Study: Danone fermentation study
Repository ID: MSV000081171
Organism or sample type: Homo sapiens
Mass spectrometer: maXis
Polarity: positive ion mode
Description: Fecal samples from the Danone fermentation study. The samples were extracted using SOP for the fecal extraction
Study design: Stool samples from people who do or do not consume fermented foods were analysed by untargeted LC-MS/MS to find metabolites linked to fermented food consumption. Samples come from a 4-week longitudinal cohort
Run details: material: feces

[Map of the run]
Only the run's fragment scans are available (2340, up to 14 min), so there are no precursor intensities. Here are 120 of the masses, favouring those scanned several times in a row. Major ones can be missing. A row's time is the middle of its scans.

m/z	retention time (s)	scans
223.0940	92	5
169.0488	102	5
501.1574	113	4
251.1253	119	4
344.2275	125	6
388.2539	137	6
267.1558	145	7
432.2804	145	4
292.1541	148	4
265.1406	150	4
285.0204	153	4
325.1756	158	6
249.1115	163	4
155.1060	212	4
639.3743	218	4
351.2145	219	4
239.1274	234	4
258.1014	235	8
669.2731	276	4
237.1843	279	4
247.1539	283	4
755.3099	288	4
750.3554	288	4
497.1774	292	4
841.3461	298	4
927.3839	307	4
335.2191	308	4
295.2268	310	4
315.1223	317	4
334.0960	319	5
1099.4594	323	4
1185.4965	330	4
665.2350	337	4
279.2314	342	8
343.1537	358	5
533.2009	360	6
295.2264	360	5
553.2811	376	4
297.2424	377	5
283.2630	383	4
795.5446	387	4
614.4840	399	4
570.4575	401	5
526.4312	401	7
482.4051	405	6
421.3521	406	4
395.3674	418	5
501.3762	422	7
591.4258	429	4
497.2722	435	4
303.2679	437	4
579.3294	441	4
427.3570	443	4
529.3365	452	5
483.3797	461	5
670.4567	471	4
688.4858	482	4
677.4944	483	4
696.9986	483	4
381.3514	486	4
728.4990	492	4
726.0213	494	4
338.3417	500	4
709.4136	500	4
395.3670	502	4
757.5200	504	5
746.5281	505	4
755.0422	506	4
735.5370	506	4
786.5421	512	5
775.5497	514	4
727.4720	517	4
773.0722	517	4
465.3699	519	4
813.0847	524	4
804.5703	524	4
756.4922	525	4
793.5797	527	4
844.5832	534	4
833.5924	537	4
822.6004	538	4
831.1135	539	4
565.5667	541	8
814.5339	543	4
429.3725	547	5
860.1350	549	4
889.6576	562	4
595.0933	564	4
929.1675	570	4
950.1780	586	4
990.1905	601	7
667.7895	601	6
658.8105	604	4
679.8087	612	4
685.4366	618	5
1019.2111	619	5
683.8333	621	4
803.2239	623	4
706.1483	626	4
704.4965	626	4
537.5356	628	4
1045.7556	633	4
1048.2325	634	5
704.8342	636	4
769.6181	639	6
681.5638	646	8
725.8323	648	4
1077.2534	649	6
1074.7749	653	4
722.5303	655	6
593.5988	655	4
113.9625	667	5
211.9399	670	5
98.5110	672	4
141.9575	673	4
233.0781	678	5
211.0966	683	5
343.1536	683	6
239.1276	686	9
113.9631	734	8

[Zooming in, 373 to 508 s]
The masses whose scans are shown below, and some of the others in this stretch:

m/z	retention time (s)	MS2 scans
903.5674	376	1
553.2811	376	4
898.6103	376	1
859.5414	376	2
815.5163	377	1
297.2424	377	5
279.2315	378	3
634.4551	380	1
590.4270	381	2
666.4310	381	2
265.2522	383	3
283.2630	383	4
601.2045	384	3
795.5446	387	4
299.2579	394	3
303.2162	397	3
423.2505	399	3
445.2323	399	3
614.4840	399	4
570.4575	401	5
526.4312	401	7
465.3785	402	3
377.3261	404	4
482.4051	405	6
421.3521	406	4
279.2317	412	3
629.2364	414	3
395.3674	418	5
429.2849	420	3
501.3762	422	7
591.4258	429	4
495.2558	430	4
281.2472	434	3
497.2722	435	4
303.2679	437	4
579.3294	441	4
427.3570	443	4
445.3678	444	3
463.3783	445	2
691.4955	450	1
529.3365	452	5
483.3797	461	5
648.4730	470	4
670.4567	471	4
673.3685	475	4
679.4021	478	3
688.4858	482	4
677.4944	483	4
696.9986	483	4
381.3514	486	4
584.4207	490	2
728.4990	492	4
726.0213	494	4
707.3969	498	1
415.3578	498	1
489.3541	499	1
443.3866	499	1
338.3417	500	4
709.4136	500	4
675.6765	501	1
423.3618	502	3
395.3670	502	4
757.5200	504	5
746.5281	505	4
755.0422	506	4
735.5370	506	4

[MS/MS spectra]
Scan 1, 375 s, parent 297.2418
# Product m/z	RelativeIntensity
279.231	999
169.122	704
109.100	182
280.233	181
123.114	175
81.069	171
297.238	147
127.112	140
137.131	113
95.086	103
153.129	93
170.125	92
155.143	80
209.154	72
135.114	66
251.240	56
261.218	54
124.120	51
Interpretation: C18H33O3+; most likely C18H32O3 as [M+H]+. No structure assigned. This scan alone may not settle the call. Confidence 0.83.

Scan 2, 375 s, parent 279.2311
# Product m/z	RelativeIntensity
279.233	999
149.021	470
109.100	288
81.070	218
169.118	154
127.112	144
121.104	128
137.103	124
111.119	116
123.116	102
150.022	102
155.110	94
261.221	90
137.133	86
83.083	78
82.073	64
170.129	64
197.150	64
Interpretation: Elutes with scan 1, and the two masses fit one molecule, C18H32O3, as [M+H]+ there and [M+H-H2O]+ here. Without that clue: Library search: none. No formula scored well. Neutral losses: H2O to 261.221. By mass alone: 137.133 C10H17+, 127.112 C8H15O+, 123.116 C9H15+, 109.100 C8H13+, 81.070 C6H9+.

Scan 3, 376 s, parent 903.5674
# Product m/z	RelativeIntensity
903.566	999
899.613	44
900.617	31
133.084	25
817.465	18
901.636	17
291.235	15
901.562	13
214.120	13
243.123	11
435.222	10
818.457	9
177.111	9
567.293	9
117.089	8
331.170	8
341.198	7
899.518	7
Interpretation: Tentative composition C45H84NaO16+. This ion alone may not settle the call.

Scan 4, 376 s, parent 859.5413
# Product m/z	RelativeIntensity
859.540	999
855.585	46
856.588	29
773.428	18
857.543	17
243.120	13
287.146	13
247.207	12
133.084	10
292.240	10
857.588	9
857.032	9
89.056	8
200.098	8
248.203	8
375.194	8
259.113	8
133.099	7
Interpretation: Tentative composition C43H80NaO15+. This scan alone may not settle the call.

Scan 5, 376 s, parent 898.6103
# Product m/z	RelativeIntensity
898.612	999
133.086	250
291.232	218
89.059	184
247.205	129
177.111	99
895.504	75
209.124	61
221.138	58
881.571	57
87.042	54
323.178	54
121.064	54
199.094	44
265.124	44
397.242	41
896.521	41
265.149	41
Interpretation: Assigned product ions: 291.232 C19H31O2+, 133.086 C6H13O3+, 89.059 C4H9O2+. Tentative composition C45H88NO16+. Confidence 0.75. Class: Phenol ethers.

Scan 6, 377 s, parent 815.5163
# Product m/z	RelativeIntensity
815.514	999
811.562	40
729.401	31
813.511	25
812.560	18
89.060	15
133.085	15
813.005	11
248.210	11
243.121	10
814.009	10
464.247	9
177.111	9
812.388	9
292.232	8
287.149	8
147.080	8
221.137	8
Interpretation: Tentative composition C41H76NaO14+. This ion alone may not settle the call.

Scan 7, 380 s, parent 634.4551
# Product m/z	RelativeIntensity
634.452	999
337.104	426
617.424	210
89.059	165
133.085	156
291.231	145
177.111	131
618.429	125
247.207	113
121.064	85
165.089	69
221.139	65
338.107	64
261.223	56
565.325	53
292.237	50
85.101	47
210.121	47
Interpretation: Tentative composition C33H64NO10+. This scan alone may not settle the call. Confidence 0.85.

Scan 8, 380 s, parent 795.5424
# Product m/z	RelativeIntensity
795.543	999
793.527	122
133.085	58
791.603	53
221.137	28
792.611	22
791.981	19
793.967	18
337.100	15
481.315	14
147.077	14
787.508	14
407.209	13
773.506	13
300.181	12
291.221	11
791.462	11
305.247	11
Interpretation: Tentative composition C39H80NaO14+. This ion alone may not settle the call.

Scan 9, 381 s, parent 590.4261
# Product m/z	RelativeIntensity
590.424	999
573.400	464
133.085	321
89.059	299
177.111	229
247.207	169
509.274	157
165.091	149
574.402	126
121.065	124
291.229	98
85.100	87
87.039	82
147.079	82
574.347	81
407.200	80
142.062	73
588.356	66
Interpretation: Assigned ions: 573.400 C31H57O9+, 291.229 C19H31O2+, 165.091 C10H13O2+, 121.065 C8H9O+, 85.100 C6H13+. C31H60NO9+; most likely C31H56O9 as [M+NH4]+. No structure assigned. Confidence 0.73.
Chance of each structure for C31H56O9 [M+NH4]+: CCCCCCCCCc1ccc(OCCOCCOCCOCCOCCOCCOCCOCCO)cc1 (0.19) | CCCCCCC(C)(C)c1ccc(OCCOCCOCCOCCOCCOCCOCCOCCO)cc1 (0.10) | not listed (0.71)

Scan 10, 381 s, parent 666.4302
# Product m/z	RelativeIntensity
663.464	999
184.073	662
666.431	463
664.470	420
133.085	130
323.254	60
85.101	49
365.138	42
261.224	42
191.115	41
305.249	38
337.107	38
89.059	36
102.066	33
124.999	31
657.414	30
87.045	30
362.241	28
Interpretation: Tentative composition C33H65NO10P+. This scan alone may not settle the call.

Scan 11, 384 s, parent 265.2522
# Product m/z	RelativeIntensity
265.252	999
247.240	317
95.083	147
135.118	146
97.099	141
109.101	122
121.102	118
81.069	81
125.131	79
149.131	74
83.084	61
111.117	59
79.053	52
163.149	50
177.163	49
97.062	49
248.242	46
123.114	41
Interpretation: Composition C18H33O+; not identified further. This scan alone may not settle the call.

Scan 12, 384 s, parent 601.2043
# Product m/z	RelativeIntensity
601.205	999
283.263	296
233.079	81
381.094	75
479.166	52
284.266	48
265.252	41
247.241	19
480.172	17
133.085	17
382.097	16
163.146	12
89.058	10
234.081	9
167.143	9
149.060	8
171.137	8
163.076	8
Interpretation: Tentative composition C32H34NaO10+. This scan alone may not settle the call.

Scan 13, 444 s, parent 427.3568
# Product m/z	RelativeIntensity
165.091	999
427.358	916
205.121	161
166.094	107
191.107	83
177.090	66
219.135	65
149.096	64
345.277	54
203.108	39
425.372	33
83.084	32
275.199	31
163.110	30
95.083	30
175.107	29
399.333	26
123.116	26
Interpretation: Fragments: 205.121 C13H17O2+, 165.091 C10H13O2+. Composition C29H47O2+; not identified further. Confidence 0.94.

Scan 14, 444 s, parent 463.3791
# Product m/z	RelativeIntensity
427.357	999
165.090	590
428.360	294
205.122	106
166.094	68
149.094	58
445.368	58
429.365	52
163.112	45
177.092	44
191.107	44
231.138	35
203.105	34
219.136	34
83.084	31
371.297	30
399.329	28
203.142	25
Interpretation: Assigned product ions: 445.368 C29H49O3+, 427.357 C29H47O2+, 205.122 C13H17O2+, 165.090 C10H13O2+. Tentatively Cc1c(C)c2c(c(C)c1O)CCC(C)(CCCC(C)CCCC(C)(O)CCCC(C)(C)O)O2 or a related isomer (C29H50O4, [M+H]+). Confidence 0.51.
Chance of each structure for C29H50O4 [M+H]+: Cc1c(C)c2c(c(C)c1O)CCC(C)(CCCC(C)CCCC(C)(O)CCCC(C)(C)O)O2 (0.37) | CC1=C(C)C(=O)C(CCC(C)(O)CCCC(C)CCCC(C)CCCC(C)(C)O)=C(C)C1=O (0.10) | Cc1c(C)c2c(c(C)c1O)CCC(C)(CCCC(C)CC(O)CC(C)CCCC(C)(C)O)O2 (0.09) | Cc1c(C)c2c(c(C)c1O)CC(O)C(C)(CCCC(C)CCCC(C)CCCC(C)CO)O2 (in silico) (0.04) | not listed (0.40)

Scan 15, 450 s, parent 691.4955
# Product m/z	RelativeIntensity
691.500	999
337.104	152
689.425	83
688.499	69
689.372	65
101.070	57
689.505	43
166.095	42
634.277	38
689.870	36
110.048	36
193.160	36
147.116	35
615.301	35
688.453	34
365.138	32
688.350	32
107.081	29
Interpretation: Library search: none. No formula scored well. By mass alone: 147.116 C11H15+, 107.081 C3H11N2O2+, 101.070 C4H9N2O+.

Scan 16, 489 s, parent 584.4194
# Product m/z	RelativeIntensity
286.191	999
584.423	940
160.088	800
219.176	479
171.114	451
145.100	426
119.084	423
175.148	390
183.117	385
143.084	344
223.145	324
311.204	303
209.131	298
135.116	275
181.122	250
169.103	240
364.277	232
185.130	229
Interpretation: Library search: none. No formula scored well. By mass alone: 145.100 C11H13+, 143.084 C11H11+, 135.116 C10H15+.

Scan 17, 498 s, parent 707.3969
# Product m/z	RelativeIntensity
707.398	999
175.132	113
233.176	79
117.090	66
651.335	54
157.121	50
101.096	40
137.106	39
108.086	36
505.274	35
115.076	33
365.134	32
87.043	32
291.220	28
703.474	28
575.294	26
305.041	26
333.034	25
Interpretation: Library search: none. No formula scored well. Neutral losses: C4H8 to 651.335. By mass alone: 137.106 C8H13N2+, 101.096 C6H13O+, 87.043 C4H7O2+.

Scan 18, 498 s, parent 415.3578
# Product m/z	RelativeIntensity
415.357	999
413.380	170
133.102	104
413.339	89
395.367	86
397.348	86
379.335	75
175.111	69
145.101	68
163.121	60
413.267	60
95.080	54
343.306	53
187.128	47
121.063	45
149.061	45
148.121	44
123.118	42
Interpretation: Composition C28H47O2+; not identified further. This scan alone may not settle the call.

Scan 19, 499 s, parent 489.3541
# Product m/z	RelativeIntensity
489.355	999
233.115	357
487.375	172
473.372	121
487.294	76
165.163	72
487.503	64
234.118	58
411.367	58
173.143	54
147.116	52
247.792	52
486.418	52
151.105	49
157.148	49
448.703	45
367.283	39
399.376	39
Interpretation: Tentative composition C30H49O5+. This scan alone may not settle the call.

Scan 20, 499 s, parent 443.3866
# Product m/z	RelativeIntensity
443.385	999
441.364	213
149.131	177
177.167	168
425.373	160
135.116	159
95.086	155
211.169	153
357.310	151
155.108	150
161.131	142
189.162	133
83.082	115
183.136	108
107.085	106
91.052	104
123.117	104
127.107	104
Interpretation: Composition C30H51O2+; not identified further. This scan alone may not settle the call.

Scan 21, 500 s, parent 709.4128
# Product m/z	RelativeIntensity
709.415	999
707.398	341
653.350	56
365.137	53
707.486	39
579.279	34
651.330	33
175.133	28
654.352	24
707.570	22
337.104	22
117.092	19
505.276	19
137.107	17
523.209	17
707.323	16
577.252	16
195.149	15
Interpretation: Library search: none. No formula scored well. Neutral losses: C4H8 to 653.350. By mass alone: 137.107 C8H13N2+.

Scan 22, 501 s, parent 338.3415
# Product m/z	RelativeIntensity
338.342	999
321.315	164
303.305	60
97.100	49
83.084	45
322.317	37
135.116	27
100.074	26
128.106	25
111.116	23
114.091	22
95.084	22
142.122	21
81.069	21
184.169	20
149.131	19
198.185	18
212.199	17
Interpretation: Fragment formulas: 321.315 C22H41O+, 303.305 C22H39+. Tentatively the lipid FA 22:1 amide (C22H43NO, [M+H]+). Confidence 0.51.

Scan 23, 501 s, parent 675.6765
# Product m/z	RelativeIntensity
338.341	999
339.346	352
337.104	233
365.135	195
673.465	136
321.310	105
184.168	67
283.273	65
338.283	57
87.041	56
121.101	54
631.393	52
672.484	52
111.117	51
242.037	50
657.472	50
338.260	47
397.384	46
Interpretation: Elutes with scan 22, and the two masses fit one molecule, C22H43NO, as [M+H]+ there and [2M+H]+ here. The ion is then C44H87N2O2+.

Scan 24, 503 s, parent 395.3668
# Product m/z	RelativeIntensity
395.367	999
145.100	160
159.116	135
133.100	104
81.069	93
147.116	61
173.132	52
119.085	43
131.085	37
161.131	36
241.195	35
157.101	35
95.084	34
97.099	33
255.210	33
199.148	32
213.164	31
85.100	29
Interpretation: Fragment formulas: 159.116 C12H15+, 145.100 C11H13+. Tentative composition C29H47+. Confidence 0.88. Class: Steroids and steroid derivatives.
Chance of each structure: Ikshusterol, CCC(CCC(C)C1CCC2C3C(O)C=C4CC(O)CCC4(C)C3CCC12C)C(C)C as [M+H-2H2O]+ (0.19) | Stigmast-4-ene-3,6-diol, CCC(CCC(C)C1CCC2C3CC(O)C4=CC(O)CCC4(C)C3CCC12C)C(C)C as [M+H-2H2O]+ (0.04) | CCC(CCC(C)C1CCC2C3C=CC4=CC=CCC4(C)C3CCC12C)C(C)C as [M+H]+ (0.04) | not listed (0.73)

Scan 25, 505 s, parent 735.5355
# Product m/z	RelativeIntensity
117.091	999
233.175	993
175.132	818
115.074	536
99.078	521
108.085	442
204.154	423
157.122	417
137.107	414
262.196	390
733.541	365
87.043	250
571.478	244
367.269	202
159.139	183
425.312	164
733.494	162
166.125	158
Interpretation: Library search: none. No formula scored well. By mass alone: 157.122 C9H17O2+, 137.107 C8H13N2+, 87.043 C4H7O2+.

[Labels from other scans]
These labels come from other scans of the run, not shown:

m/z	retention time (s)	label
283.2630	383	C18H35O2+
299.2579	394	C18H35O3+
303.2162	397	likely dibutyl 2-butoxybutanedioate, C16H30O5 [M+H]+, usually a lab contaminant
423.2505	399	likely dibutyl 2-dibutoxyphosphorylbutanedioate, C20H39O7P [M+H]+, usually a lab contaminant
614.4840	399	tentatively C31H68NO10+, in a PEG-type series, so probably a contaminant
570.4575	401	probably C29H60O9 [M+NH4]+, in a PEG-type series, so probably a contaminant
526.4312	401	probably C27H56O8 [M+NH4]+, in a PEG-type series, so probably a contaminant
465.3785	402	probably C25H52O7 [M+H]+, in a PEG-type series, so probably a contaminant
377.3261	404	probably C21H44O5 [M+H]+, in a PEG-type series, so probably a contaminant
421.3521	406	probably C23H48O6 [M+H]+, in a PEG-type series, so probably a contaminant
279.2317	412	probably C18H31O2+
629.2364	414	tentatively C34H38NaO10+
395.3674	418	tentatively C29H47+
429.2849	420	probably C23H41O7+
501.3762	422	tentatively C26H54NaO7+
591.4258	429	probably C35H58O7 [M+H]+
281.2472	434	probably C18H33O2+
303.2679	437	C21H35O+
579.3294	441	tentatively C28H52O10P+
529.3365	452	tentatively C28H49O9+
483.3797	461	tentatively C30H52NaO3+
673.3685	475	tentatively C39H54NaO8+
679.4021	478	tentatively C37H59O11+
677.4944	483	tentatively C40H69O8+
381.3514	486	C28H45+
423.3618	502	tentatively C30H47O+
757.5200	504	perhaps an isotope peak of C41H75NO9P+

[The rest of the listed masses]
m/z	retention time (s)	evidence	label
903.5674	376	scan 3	tentatively C45H84NaO16+
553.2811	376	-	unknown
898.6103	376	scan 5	tentatively C45H88NO16+
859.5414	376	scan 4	tentatively C43H80NaO15+
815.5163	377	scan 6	tentatively C41H76NaO14+
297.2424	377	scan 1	probably C18H32O3 [M+H]+
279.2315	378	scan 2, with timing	probably [M+H-H2O]+ of the molecule that gives 297.2424 (C18H32O3)
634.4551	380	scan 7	tentatively C33H64NO10+
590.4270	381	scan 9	probably C31H56O9 [M+NH4]+
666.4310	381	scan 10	tentatively C33H65NO10P+
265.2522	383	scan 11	probably C18H33O+
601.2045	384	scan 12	tentatively C32H34NaO10+
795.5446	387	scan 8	tentatively C39H80NaO14+
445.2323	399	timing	probably [M+Na]+ of the molecule that gives 423.2505 (likely dibutyl 2-dibutoxyphosphorylbutanedioate), usually a lab contaminant
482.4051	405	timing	probably [M+NH4]+ of the molecule that gives 465.3785 (C25H52O7), in a PEG-type series, so probably a contaminant
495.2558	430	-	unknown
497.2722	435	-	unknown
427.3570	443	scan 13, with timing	probably [M+H-2H2O]+ of the molecule that gives 463.3783 (C29H50O4)
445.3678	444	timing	probably [M+H-H2O]+ of the molecule that gives 463.3783 (C29H50O4)
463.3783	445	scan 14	tentatively Cc1c(C)c2c(c(C)c1O)CCC(C)(CCCC(C)CCCC(C)(O)CCCC(C)(C)O)O2 or an isomer, C29H50O4 [M+H]+
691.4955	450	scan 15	unknown
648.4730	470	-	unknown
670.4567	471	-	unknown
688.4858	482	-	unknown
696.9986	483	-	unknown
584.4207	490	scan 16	unknown
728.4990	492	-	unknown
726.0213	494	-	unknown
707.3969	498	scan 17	unknown
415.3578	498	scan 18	probably C28H47O2+
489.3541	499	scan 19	tentatively C30H49O5+
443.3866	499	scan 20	probably C30H51O2+
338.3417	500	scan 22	tentatively FA 22:1 amide, C22H43NO [M+H]+, usually a lab contaminant
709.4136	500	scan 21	unknown
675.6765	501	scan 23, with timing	probably [2M+H]+ of the molecule that gives 338.3417 (tentatively FA 22:1 amide), usually a lab contaminant
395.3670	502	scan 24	tentatively C29H47+
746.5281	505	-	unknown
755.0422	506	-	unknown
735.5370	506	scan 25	unknown

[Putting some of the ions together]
- At 377 s, 2 masses probably come from one molecule, C18H32O3: 297.2424 [M+H]+ and 279.2315 [M+H-H2O]+.
- At 399 s, 2 masses probably come from one molecule, likely dibutyl 2-dibutoxyphosphorylbutanedioate (C20H39O7P), usually a lab contaminant: 423.2505 [M+H]+ and 445.2323 [M+Na]+.
- At 402 s, 2 masses probably come from one molecule, C25H52O7, in a PEG-type series, so probably a contaminant: 465.3785 [M+H]+ and 482.4051 [M+NH4]+.
- At 445 s, 3 masses probably come from one molecule, tentatively Cc1c(C)c2c(c(C)c1O)CCC(C)(CCCC(C)CCCC(C)(O)CCCC(C)(C)O)O2 or an isomer (C29H50O4): 463.3783 [M+H]+, 445.3678 [M+H-H2O]+ and 427.3570 [M+H-2H2O]+.
- At 500 s, 2 masses probably come from one molecule, tentatively FA 22:1 amide (C22H43NO), usually a lab contaminant: 338.3417 [M+H]+ and 675.6765 [2M+H]+.